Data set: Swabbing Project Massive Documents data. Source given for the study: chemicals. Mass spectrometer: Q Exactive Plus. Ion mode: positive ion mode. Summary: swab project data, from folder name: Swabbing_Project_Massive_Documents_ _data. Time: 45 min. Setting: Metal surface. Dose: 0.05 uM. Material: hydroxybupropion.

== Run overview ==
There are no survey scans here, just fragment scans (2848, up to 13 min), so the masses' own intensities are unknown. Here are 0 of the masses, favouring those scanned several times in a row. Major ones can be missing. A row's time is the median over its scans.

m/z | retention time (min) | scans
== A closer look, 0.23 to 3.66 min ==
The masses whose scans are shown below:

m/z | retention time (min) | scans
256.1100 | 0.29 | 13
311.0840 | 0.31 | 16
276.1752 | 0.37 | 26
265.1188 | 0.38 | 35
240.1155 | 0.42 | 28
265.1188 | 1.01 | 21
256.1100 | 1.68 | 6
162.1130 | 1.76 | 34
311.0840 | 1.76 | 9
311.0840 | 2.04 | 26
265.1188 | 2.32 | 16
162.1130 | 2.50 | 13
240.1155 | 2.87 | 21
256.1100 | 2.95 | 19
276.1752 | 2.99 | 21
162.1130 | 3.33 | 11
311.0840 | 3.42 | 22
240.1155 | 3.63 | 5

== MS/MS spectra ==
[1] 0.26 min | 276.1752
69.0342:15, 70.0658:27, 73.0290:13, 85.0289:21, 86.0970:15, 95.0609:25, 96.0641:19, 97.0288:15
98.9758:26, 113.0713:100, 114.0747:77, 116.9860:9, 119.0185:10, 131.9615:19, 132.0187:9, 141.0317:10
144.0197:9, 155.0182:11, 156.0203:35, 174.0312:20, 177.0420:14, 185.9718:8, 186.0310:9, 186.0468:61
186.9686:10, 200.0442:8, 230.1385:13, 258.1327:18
Likely inorganic or metal-containing ion. This scan alone may not settle the call.

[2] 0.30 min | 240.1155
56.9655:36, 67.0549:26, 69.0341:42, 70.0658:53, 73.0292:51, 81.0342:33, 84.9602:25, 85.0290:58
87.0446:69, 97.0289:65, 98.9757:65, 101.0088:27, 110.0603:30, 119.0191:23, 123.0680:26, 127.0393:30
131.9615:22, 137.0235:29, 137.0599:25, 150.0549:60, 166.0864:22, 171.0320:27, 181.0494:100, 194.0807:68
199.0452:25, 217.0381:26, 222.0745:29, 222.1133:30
Likely metal adduct ion. This scan alone may not settle the call.

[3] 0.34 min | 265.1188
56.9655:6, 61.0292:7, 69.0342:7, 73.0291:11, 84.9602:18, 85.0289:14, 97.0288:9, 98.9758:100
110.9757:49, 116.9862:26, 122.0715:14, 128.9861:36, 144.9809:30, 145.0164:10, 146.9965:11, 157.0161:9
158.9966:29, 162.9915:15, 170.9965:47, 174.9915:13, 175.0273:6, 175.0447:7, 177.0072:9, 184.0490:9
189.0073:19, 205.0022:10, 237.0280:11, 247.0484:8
Likely calcium adduct ion: CaC7H21N4O4+.

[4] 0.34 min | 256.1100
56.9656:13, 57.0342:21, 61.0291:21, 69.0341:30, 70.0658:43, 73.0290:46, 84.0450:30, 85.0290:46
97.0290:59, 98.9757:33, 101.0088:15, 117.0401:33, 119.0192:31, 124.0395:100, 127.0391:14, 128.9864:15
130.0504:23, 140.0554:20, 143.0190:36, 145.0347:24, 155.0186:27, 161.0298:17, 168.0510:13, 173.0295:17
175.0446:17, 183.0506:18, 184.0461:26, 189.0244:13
Likely inorganic or metal-containing ion. This scan alone may not settle the call.

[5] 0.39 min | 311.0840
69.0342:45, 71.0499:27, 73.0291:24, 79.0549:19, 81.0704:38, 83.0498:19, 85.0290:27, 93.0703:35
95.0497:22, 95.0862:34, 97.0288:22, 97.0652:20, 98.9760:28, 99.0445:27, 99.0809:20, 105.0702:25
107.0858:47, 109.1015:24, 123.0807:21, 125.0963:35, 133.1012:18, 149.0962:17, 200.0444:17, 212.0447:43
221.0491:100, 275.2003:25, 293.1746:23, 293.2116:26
Likely calcium adduct ion: CaC10H23O6S+. This scan alone may not settle the call.

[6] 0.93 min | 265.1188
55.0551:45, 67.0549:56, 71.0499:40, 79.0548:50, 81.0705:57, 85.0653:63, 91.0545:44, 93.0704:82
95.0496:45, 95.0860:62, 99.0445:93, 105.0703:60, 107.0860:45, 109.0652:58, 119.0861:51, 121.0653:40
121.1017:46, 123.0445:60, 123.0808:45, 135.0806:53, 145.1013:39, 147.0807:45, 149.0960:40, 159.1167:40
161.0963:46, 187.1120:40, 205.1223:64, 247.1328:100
Ion formula C13H17N2O4+; adduct and structure open. This scan alone may not settle the call.
Peak assignments:
55.0551 C4H7+
67.0549 C5H7+
71.0499 C4H7O+
79.0548 C6H7+
81.0705 C6H9+
85.0653 C5H9O+
91.0545 C7H7+
93.0704 C7H9+
95.0496 C6H7O+
95.0860 C7H11+
99.0445 C5H7O2+
105.0703 C8H9+
107.0860 C8H11+
109.0652 C7H9O+
119.0861 C9H11+
121.0653 C8H9O+
123.0445 C7H7O2+
123.0808 C8H11O+
135.0806 C9H11O+
145.1013 C11H13+
147.0807 C10H11O+
149.0960 C10H13O+
159.1167 C12H15+
161.0963 C11H13O+

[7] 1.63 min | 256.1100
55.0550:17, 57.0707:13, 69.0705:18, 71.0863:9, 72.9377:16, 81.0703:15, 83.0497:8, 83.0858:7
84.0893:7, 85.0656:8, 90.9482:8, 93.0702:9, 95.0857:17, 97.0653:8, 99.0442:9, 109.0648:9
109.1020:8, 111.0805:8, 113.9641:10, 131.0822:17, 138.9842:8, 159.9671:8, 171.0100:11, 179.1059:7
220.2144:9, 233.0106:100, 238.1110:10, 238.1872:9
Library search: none. Formula: undetermined. Small ions: 109.1020 C8H13+, 95.0857 C7H11+, 93.0702 C7H9+, 85.0656 C5H9O+, 83.0858 C6H11+, 83.0497 C5H7O+, 81.0703 C6H9+, 71.0863 C5H11+, 69.0705 C5H9+, 57.0707 C4H9+, 55.0550 C4H7+.

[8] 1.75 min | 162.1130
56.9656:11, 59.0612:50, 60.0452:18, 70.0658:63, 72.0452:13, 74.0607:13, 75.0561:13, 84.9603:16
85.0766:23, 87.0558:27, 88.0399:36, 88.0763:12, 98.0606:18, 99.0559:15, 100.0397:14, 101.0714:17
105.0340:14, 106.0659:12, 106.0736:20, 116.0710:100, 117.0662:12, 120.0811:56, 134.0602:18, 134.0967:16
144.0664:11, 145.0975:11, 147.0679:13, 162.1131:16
Ion formula C7H16NO3+; adduct and structure open.

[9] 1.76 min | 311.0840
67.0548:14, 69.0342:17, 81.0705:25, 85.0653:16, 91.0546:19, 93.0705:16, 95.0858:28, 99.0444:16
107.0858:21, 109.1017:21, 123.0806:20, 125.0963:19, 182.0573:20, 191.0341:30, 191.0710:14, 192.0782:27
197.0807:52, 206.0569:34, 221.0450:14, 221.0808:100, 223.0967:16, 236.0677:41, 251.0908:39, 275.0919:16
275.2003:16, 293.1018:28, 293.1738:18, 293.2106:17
Likely calcium adduct ion: CaC16H17NO3+. This scan alone may not settle the call.

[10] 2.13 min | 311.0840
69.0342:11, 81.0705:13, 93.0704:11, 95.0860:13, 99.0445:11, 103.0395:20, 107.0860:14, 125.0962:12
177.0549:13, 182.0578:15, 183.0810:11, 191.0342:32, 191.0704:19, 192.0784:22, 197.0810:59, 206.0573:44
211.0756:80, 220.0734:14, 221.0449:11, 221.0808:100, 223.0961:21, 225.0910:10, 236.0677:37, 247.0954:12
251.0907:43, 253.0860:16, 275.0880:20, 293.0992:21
Likely calcium adduct ion: CaC16H17NO3+. This scan alone may not settle the call.

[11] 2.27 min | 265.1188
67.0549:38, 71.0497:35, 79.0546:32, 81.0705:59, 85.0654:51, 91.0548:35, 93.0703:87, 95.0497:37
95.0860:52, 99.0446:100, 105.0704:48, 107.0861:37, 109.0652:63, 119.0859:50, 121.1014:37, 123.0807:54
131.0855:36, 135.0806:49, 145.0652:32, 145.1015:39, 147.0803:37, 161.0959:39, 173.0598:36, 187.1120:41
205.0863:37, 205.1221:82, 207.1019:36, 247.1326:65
[M+H]+ of C13H16N2O4, probably Phenylacetylglutamine, NC(=O)CCC(NC(=O)Cc1ccccc1)C(=O)O. Likely class: Carboxylic acids and derivatives. This scan alone may not settle the call.
Chance of each structure for C13H16N2O4 [M+H]+:
Phenylacetylglutamine, NC(=O)CCC(NC(=O)Cc1ccccc1)C(=O)O (71%)
something else (29%)
Peak assignments:
67.0549 C5H7+
71.0497 C4H7O+
79.0546 C6H7+
81.0705 C6H9+
85.0654 C5H9O+
91.0548 C7H7+ benzyl/tropylium
93.0703 C7H9+
95.0497 C6H7O+
95.0860 C7H11+
99.0446 C5H7O2+
105.0704 C8H9+
107.0861 C8H11+
109.0652 C7H9O+
119.0859 C9H11+
123.0807 C8H11O+
131.0855 C10H11+
135.0806 C9H11O+
145.0652 C10H9O+
145.1015 C11H13+
147.0803 C10H11O+
161.0959 C11H13O+
173.0598 C11H9O2+ (loss of C2H8N2O2)
205.0863 C12H13O3+ (loss of CH4N2O)
207.1019 C12H15O3+ (loss of CH2N2O)

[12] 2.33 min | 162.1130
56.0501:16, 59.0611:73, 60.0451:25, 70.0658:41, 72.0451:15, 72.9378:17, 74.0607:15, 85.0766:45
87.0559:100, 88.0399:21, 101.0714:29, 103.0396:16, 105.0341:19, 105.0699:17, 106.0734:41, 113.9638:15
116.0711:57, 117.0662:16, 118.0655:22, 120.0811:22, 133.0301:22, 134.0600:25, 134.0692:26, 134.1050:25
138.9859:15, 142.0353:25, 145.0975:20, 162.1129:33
Ion formula C7H16NO3+; adduct and structure open.

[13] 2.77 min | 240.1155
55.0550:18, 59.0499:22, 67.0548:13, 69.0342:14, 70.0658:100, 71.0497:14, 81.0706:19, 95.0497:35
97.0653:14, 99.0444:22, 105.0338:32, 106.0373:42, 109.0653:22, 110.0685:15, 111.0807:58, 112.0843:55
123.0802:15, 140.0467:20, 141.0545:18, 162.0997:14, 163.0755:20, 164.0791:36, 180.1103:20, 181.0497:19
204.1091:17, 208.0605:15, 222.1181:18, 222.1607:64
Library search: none. Formula: undetermined. Small ions: 95.0497 C6H7O+, 81.0706 C6H9+, 71.0497 C4H7O+, 70.0658 C4H8N+, 69.0342 C4H5O+, 67.0548 C5H7+, 59.0499 C3H7O+, 55.0550 C4H7+.

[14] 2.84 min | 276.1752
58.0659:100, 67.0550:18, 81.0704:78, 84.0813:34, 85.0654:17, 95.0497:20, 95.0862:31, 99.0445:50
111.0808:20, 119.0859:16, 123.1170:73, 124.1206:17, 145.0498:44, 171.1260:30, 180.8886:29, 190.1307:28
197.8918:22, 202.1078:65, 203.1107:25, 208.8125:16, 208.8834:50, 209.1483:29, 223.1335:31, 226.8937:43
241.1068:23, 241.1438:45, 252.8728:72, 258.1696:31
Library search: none. Tentative formulas, best first: C20H22N+ 0.41. Small ions: 123.1170 C9H15+, 119.0859 C9H11+, 95.0862 C7H11+, 85.0654 C5H9O+, 84.0813 C5H10N+, 81.0704 C6H9+, 67.0550 C5H7+, 58.0659 C3H8N+.

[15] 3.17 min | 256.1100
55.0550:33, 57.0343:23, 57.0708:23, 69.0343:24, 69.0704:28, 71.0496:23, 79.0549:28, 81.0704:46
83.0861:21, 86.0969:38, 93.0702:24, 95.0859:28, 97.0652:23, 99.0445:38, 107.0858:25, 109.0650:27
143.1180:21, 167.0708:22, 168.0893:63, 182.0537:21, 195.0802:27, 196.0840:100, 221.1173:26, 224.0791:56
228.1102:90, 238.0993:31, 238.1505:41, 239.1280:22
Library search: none. Formula: undetermined. Neutral losses: H2O to 238.0993. Small ions: 107.0858 C8H11+, 95.0859 C7H11+, 93.0702 C7H9+, 86.0969 C5H12N+, 83.0861 C6H11+, 81.0704 C6H9+, 79.0549 C6H7+, 69.0704 C5H9+, 69.0343 C4H5O+, 57.0708 C4H9+, 57.0343 C3H5O+, 55.0550 C4H7+.

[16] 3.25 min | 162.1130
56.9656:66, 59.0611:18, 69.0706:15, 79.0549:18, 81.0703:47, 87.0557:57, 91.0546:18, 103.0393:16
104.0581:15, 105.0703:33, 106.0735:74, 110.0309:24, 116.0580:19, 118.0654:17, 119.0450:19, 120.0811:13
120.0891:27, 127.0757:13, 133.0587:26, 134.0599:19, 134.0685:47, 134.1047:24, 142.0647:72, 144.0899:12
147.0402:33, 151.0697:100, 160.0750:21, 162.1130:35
Tentative composition C7H16NO3+. Much of the strong signal is not assigned to this ion.

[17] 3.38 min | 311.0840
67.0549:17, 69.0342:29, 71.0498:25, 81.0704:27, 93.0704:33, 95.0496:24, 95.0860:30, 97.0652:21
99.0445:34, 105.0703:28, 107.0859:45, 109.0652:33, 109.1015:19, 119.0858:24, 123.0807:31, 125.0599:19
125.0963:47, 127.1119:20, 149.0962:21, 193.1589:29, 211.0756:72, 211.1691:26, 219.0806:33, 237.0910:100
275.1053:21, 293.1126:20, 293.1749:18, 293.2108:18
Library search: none. Tentative formulas, best first: C19H16ClO2+ 0.41; C18H16O3P+ 0.39. Small ions: 119.0858 C9H11+, 109.1015 C8H13+, 107.0859 C8H11+, 105.0703 C8H9+, 95.0860 C7H11+, 93.0704 C7H9+, 81.0704 C6H9+, 71.0498 C4H7O+, 69.0342 C4H5O+, 67.0549 C5H7+.

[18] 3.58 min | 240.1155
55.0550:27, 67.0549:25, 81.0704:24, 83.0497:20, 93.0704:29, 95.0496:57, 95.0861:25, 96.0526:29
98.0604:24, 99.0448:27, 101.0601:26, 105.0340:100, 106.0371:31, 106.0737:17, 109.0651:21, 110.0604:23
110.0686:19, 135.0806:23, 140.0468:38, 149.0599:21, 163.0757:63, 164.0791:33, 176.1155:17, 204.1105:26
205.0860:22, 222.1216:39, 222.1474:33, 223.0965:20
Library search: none. Tentative formulas, best first: C13H19ClNO+ 0.09. Small ions: 95.0861 C7H11+, 93.0704 C7H9+, 83.0497 C5H7O+, 81.0704 C6H9+, 67.0549 C5H7+, 55.0550 C4H7+.

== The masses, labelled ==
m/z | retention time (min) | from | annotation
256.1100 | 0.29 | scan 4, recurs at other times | probably an inorganic or metal-containing ion (perhaps background, or a peak's tail)
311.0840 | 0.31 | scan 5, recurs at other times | probably a calcium adduct ion (perhaps background, or a peak's tail)
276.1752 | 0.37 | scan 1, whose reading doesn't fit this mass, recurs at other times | unlabelled (perhaps background, or a peak's tail)
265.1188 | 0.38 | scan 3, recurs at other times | probably a calcium adduct ion (perhaps background, or a peak's tail)
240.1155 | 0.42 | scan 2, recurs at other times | probably a metal adduct ion (perhaps background, or a peak's tail)
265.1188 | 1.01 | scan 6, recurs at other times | probably C13H17N2O4+ (perhaps background, or a peak's tail)
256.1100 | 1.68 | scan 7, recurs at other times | unlabelled (perhaps background, or a peak's tail)
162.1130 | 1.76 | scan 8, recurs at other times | probably C7H16NO3+ (perhaps background, or a peak's tail)
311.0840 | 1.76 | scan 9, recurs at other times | probably a calcium adduct ion (perhaps background, or a peak's tail)
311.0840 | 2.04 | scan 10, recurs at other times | probably a calcium adduct ion (perhaps background, or a peak's tail)
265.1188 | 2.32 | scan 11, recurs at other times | likely Phenylacetylglutamine, C13H16N2O4 [M+H]+ (perhaps background, or a peak's tail)
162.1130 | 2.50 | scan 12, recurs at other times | probably C7H16NO3+ (perhaps background, or a peak's tail)
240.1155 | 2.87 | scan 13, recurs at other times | unlabelled (perhaps background, or a peak's tail)
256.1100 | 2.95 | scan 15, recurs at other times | unlabelled (perhaps background, or a peak's tail)
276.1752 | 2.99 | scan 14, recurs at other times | unlabelled (perhaps background, or a peak's tail)
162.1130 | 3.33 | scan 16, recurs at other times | tentatively C7H16NO3+ (the spectrum may be mixed) (perhaps background, or a peak's tail)
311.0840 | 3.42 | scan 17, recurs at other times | unlabelled (perhaps background, or a peak's tail)
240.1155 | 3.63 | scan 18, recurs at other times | unlabelled (perhaps background, or a peak's tail)